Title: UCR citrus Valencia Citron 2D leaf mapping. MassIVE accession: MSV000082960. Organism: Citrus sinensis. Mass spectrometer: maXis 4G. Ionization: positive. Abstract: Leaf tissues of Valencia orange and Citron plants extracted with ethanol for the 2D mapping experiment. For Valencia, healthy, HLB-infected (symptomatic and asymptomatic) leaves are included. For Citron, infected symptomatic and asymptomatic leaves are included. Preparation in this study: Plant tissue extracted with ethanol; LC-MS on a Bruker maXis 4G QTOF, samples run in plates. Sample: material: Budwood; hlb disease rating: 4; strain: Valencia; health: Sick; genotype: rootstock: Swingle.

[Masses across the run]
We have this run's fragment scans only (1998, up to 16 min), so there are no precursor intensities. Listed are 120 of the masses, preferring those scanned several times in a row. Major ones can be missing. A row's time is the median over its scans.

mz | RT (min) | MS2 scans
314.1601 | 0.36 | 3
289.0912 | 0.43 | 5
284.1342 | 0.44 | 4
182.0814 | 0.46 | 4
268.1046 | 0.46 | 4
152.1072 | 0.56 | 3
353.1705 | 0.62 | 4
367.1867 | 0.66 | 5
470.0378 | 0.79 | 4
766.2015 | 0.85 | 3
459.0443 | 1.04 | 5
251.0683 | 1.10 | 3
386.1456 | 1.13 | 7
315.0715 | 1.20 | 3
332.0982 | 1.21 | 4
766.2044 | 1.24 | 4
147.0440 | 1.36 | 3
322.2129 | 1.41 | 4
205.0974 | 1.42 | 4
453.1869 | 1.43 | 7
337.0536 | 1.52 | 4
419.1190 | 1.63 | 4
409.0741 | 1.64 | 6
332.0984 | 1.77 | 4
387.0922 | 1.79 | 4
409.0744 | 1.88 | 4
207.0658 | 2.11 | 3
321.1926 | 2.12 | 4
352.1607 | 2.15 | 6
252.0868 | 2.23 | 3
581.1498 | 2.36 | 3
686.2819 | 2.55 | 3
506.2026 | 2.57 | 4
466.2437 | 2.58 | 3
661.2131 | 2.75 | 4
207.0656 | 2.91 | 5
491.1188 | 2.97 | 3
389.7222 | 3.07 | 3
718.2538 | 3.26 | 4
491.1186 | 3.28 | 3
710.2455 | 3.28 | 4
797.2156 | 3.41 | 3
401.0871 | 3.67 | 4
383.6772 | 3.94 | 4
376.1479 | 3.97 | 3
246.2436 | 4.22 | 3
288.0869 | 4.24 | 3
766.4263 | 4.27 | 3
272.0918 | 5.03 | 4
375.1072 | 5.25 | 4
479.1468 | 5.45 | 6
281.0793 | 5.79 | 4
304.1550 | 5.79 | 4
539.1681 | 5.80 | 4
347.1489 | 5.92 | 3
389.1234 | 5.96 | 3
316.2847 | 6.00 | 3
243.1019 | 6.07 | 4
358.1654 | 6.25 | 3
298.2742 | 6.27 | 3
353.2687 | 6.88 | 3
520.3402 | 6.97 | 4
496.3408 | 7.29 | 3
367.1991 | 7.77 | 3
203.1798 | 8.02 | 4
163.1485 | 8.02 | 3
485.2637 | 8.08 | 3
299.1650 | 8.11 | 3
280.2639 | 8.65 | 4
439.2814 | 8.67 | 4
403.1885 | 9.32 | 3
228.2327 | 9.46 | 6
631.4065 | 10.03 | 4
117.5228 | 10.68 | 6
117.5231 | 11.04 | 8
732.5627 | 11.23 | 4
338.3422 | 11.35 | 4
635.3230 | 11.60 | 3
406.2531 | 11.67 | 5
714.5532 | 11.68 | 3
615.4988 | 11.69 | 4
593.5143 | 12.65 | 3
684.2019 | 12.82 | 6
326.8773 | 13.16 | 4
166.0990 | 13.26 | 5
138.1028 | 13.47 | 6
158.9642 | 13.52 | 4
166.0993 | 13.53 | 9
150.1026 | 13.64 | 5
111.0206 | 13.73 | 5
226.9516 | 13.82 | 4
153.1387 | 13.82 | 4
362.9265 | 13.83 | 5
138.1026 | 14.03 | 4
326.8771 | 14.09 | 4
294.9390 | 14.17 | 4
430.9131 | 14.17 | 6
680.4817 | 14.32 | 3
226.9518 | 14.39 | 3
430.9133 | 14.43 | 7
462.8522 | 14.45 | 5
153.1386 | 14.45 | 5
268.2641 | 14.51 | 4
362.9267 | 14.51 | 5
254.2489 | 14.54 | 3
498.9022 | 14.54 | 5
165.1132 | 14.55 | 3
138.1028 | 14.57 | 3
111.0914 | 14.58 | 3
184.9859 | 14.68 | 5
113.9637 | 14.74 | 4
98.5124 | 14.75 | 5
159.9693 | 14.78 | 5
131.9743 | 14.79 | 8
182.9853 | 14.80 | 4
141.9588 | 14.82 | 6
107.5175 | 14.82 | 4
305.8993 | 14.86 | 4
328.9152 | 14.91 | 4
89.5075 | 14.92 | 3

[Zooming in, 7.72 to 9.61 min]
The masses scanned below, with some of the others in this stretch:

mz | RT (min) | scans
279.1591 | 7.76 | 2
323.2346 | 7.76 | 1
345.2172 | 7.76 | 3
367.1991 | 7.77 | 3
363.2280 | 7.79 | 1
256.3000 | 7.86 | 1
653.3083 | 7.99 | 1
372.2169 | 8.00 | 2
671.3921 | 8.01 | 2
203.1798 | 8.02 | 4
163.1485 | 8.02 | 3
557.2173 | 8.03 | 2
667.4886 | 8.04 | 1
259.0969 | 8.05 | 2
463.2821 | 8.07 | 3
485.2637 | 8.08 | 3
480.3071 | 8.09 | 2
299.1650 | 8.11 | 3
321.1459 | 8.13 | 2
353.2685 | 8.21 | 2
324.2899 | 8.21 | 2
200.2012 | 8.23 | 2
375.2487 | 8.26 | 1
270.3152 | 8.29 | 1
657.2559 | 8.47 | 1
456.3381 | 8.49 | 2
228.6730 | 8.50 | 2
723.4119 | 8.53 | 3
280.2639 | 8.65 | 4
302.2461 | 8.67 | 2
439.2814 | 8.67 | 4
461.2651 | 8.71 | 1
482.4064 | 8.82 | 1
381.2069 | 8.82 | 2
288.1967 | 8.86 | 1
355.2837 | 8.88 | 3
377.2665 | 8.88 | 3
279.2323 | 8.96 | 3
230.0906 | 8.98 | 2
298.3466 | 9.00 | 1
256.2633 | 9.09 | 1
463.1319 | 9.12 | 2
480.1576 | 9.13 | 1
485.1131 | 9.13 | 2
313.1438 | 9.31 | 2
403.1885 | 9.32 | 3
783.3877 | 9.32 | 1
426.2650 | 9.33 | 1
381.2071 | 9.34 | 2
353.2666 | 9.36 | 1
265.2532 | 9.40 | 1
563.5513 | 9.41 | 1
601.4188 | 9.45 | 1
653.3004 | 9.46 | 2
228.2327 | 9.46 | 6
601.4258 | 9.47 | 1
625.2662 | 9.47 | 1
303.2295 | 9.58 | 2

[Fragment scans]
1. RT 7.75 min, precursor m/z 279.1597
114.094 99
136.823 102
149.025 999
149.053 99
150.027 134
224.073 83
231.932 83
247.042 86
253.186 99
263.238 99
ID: Likely formula C16H22O4 ([M+H]+, ion C16H23O4+). Some main peaks are unassigned, so the spectrum may be mixed.

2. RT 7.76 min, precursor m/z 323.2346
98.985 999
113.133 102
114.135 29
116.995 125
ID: Tentatively Bis(2-ethylhexyl) phosphate, CCCCC(CC)COP(=O)(O)OCC(CC)CCCC (C16H35O4P, [M+H]+). Likely class: Organic phosphoric acids and derivatives.
Peak formulas, by exact mass: 98.985 H4O4P+; 113.133 C8H17+
Candidates for C16H35O4P [M+H]+, with the chance of each: Bis(2-ethylhexyl) phosphate, CCCCC(CC)COP(=O)(O)OCC(CC)CCCC: 62%; something else: 38%

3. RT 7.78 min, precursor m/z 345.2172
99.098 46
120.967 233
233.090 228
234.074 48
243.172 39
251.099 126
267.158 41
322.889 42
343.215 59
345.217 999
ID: Elutes with scan 2, and together they fit one molecule, C16H35O4P, as [M+H]+ there and [M+Na]+ here. So this ion is probably C16H35NaO4P+.

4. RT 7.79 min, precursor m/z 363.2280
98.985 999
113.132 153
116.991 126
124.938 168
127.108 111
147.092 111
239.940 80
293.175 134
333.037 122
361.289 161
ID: Tentative composition C16H37NaO5P+. Another ion of the same compound would help confirm this.
Peak formulas, by exact mass: 113.132 C8H17+

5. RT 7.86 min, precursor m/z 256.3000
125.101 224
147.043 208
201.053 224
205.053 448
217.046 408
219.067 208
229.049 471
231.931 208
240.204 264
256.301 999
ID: Tentative composition C17H38N+. Some main peaks are unassigned, so the spectrum may be mixed.

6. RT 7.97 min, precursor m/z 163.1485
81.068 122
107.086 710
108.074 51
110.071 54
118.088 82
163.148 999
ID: Composition C12H19+; not identified further.
Peak formulas, by exact mass: 107.086 C8H11+ (loss of C4H8); 163.148 C12H19+ (precursor)

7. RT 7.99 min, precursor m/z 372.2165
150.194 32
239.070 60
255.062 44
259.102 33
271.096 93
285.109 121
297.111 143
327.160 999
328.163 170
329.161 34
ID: Tentative composition C22H30NO4+. A better scan would help confirm this.
Peak formulas, by exact mass: 271.096 C16H15O4+; 327.160 C20H23O4+ (loss of C2H7N)

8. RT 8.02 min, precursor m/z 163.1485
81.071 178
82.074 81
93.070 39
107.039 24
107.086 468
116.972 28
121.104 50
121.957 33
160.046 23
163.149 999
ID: Composition C12H19+; not identified further. A better scan would help confirm this.
Peak formulas, by exact mass: 81.071 C6H9+ (loss of C6H10); 93.070 C7H9+ (loss of C5H10); 107.086 C8H11+ (loss of C4H8); 163.149 C12H19+ (precursor)

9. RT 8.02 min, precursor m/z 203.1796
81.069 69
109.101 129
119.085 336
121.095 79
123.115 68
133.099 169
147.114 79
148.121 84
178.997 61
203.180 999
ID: Composition C15H23+; not identified further.

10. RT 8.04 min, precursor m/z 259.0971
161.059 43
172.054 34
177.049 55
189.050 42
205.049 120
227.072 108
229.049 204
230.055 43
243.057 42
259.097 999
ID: Composition C15H15O4+; not identified further.

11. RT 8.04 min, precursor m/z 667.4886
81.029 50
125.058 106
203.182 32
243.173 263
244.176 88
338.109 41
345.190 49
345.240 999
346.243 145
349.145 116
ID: Tentative composition C40H68NaO6+.
Peak formulas, by exact mass: 125.058 C5H10NaO2+; 243.173 C15H24NaO+; 345.240 C20H34NaO3+

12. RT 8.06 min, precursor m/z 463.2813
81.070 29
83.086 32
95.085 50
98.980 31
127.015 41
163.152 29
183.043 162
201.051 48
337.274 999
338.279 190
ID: Likely formula C23H43O7P ([M+H]+, ion C23H44O7P+). Likely class: Glycerophospholipids. A better scan would help confirm this.
Peak formulas, by exact mass: 95.085 C7H11+; 183.043 C5H12O5P+; 201.051 C5H14O6P+; 337.274 C21H37O3+
Candidates for C23H43O7P [M+H]+, with the chance of each: CCCCCC=CCC=CCCCCCCCC(=O)OCC(O)COP(=O)(O)OCC: 45%; CCCCCC=CCC=CCCCCCCCC(=O)OCC(O)COP(=O)(OC)OC (in silico): 4%; CCCCCC=CCC=CCCCCCCCC(=O)OC(CO)COP(=O)(O)OCC (in silico): 3%; something else: 48%

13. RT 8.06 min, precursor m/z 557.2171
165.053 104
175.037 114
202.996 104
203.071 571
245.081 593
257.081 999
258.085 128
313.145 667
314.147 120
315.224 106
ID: Likely formula C33H32O8 ([M+H]+, ion C33H33O8+). A better scan would help confirm this.
Peak formulas, by exact mass: 203.071 C12H11O3+; 245.081 C14H13O4+; 257.081 C15H13O4+; 313.145 C19H21O4+
Candidates for C33H32O8 [M+H]+, with the chance of each: C=CC(C)(C)c1c2c(c(OC3c4c(ccc5ccc(=O)oc45)OC(C)(C)C3O)c3ccc(=O)oc13)C=CC(C)(C)O2: 17%; something else: 83%

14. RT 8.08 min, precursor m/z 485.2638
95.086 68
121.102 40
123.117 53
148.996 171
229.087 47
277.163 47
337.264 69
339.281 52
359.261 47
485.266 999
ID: Elutes with scan 12, and the two masses fit one molecule, C23H43O7P, as [M+H]+ there and [M+Na]+ here. The ion is then C23H43NaO7P+.

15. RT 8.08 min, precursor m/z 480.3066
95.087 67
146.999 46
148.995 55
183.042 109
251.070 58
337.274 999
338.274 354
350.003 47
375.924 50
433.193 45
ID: Appears at about the same time as scan 12, and the two masses fit one molecule, C23H43O7P, as [M+H]+ there and [M+NH4]+ here. The ion is then C23H47NO7P+.
Peak formulas, by exact mass: 183.042 C5H12O5P+; 337.274 C21H37O3+

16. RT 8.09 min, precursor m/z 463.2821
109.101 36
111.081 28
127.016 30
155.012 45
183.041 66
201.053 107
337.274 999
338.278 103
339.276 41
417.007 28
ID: Likely formula C23H43O7P ([M+H]+, ion C23H44O7P+). Likely class: Glycerophospholipids.
Peak formulas, by exact mass: 183.041 C5H12O5P+; 201.053 C5H14O6P+; 337.274 C21H37O3+
Candidates for C23H43O7P [M+H]+, with the chance of each: CCCCCC=CCC=CCCCCCCCC(=O)OCC(O)COP(=O)(O)OCC: 50%; CCCCCC=CCC=CCCCCCCCC(=O)OCC(O)COP(=O)(OC)OC (in silico): 4%; CCCCCC=CCC=CCCCCCCCC(=O)OC(CO)COP(=O)(O)OCC (in silico): 3%; something else: 43%

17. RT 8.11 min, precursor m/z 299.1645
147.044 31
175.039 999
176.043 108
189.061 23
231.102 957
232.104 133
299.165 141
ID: Composition C19H23O3+; not identified further. A better scan would help confirm this.
Peak formulas, by exact mass: 175.039 C10H7O3+; 231.102 C14H15O3+ (loss of C5H8)

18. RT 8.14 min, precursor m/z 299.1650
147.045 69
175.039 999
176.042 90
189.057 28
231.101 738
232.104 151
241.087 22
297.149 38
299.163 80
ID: Likely formula C19H22O3 ([M+H]+, ion C19H23O3+). Likely class: Coumarins and derivatives.
Peak formulas, by exact mass: 147.045 C9H7O2+; 175.039 C10H7O3+; 231.101 C14H15O3+ (loss of C5H8); 299.163 C19H23O3+ (precursor)
Candidates for C19H22O3 [M+H]+, with the chance of each: 8-(3',3'-dimethylallyl)-7-(3',3'-dimethylallyloxy)coumarin, CC(C)=CCOc1ccc2ccc(=O)oc2c1CC=C(C)C: 31%; 7-(3-methylbut-2-enoxy)-6-(3-methylbut-2-enyl)chromen-2-one, CC(C)=CCOc1cc2oc(=O)ccc2cc1CC=C(C)C: 4%; something else: 65%

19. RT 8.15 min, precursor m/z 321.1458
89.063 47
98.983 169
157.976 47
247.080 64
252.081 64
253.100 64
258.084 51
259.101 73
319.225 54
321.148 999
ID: Comes out with scan 18, and the two masses fit one molecule, C19H22O3, as [M+H]+ there and [M+Na]+ here. The ion is then C19H22NaO3+.

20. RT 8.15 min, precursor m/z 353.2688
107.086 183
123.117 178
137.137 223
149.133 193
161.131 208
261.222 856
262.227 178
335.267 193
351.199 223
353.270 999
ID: Composition C21H37O4+; not identified further. Some main peaks are unassigned, so the spectrum may be mixed.

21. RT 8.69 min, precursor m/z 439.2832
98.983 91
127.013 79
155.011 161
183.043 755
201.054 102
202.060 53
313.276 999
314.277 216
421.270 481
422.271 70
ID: Tentative composition C21H44O7P+. A better scan would help confirm this.

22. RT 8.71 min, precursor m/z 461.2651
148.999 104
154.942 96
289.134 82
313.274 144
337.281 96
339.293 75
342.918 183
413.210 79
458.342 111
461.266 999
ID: Tentative composition C21H43NaO7P+. Another ion of the same compound would help confirm this.

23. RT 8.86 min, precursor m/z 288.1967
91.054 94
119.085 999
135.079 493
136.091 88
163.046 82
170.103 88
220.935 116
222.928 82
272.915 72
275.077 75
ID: Tentative composition C18H26NO2+. A better scan would help confirm this.
Peak formulas, by exact mass: 91.054 C7H7+; 119.085 C9H11+

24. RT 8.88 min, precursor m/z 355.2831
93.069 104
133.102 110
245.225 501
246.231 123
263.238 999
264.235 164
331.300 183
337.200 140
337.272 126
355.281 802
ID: Precursor loses H2O to 337.272. Small ions: 133.102 C10H13+, 93.069 C7H9+.

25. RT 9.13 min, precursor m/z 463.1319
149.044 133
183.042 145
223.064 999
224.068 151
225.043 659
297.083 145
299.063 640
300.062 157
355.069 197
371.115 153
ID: Likely siloxane background ion.

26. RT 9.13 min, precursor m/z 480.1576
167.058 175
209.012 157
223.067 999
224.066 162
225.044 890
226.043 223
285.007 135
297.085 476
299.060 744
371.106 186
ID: Likely siloxane background ion.

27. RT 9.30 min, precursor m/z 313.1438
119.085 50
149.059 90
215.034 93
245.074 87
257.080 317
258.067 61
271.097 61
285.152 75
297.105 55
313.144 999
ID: Composition C19H21O4+; not identified further. May be an in-source fragment.

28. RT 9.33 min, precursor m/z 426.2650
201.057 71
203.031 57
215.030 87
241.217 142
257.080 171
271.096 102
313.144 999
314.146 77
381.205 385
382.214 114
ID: Formula candidates: C26H36NO4+, score 0.62. The first would be C26H35NO4 as [M+H]+. Under C26H36NO4+: assigned product ions: 381.205 C24H29O4+, 313.144 C19H21O4+, 271.096 C16H15O4+, 257.080 C15H13O4+, 241.217 C15H29O2+.

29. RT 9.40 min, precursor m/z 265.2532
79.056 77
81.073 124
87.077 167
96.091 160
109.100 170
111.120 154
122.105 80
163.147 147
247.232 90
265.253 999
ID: Composition C18H33O+; not identified further. A better scan would help confirm this.

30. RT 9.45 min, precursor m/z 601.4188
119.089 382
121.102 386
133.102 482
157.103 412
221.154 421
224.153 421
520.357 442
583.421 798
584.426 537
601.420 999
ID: Small ions: 133.102 C10H13+, 121.102 C9H13+.

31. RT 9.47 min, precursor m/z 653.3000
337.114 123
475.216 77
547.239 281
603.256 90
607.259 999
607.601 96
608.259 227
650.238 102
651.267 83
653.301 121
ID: Likely formula C37H40N4O7 ([M+H]+, ion C37H41N4O7+). Likely class: Tetrapyrroles and derivatives. A better scan would help confirm this.
Peak formulas, by exact mass: 337.114 C14H17N4O6+; 547.239 C35H33NO5+•; 607.259 C35H35N4O6+ (loss of C2H6O); 653.301 C37H41N4O7+ (precursor)

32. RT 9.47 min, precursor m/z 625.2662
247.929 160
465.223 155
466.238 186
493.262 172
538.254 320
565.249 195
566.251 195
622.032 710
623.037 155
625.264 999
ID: Tentative composition C35H37N4O7+.

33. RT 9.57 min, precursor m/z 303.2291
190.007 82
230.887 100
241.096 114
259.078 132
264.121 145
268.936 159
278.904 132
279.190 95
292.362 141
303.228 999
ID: Tentative composition C18H32NaO2+. Another ion of the same compound would help confirm this.

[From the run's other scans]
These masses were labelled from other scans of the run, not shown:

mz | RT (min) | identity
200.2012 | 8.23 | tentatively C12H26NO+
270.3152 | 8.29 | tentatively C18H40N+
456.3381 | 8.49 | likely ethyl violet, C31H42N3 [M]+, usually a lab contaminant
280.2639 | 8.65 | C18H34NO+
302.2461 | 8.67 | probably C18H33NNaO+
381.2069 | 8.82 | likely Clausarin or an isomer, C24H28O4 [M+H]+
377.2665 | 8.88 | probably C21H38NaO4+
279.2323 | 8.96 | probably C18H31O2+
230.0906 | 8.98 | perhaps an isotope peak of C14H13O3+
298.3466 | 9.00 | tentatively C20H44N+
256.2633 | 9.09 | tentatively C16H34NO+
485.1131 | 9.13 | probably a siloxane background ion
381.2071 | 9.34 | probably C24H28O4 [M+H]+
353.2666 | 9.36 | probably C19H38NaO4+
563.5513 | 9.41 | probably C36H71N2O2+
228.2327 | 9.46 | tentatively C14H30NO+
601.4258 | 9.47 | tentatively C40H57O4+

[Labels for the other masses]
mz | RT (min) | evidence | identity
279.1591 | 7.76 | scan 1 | probably C16H22O4 [M+H]+ (the spectrum may be mixed)
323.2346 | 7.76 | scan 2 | tentatively Bis(2-ethylhexyl) phosphate, C16H35O4P [M+H]+, usually a lab contaminant
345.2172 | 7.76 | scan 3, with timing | probably [M+Na]+ of the molecule that gives 323.2346 (tentatively Bis(2-ethylhexyl) phosphate), usually a lab contaminant
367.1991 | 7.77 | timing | probably [M+2Na-H]+ of the molecule that gives 323.2346 (tentatively Bis(2-ethylhexyl) phosphate), usually a lab contaminant
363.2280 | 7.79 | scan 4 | tentatively C16H37NaO5P+
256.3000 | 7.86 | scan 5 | tentatively C17H38N+ (the spectrum may be mixed)
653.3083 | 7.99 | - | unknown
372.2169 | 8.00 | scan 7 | tentatively C22H30NO4+
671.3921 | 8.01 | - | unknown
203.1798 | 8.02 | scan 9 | probably C15H23+
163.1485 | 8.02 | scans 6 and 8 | C12H19+
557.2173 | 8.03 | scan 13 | probably C33H32O8 [M+H]+
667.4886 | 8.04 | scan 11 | tentatively C40H68NaO6+
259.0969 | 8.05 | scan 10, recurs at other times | probably C15H15O4+ (perhaps background, or a peak's tail)
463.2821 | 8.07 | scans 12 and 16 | probably C23H43O7P [M+H]+
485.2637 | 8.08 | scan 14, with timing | probably [M+Na]+ of the molecule that gives 463.2821 (C23H43O7P)
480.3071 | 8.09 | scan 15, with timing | probably [M+NH4]+ of the molecule that gives 463.2821 (C23H43O7P)
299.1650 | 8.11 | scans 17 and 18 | probably C19H22O3 [M+H]+
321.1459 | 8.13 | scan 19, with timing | probably [M+Na]+ of the molecule that gives 299.1650 (C19H22O3)
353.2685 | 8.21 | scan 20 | probably C21H37O4+ (the spectrum may be mixed)
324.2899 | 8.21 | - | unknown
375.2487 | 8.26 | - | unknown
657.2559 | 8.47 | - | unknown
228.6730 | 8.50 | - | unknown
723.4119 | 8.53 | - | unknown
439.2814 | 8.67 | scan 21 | tentatively C21H44O7P+
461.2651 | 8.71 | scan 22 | tentatively C21H43NaO7P+
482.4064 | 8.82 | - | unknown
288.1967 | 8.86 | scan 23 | tentatively C18H26NO2+
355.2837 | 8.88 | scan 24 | unknown
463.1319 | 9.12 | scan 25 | probably a siloxane background ion
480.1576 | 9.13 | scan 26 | probably a siloxane background ion
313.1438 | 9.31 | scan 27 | probably C19H21O4+
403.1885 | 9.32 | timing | probably [M+Na]+ of the molecule that gives 381.2071 (C24H28O4)
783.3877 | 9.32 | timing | probably [2M+Na]+ of the molecule that gives 381.2071 (C24H28O4)
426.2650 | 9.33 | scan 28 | unknown
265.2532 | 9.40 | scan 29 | probably C18H33O+
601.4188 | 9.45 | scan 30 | unknown
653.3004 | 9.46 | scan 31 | probably C37H40N4O7 [M+H]+
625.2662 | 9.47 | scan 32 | tentatively C35H37N4O7+
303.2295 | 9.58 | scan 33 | tentatively C18H32NaO2+

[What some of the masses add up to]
- At 7.76 min, 3 masses probably come from one molecule, tentatively Bis(2-ethylhexyl) phosphate (C16H35O4P), usually a lab contaminant: 323.2346 [M+H]+, 345.2172 [M+Na]+ and 367.1991 [M+2Na-H]+.
- At 8.07 min, 3 masses probably come from one molecule, C23H43O7P: 463.2821 [M+H]+, 485.2637 [M+Na]+ and 480.3071 [M+NH4]+.
- At 8.11 min, 2 masses probably come from one molecule, C19H22O3: 299.1650 [M+H]+ and 321.1459 [M+Na]+.
- At 9.34 min, 3 masses probably come from one molecule, C24H28O4: 381.2071 [M+H]+, 403.1885 [M+Na]+ and 783.3877 [2M+Na]+.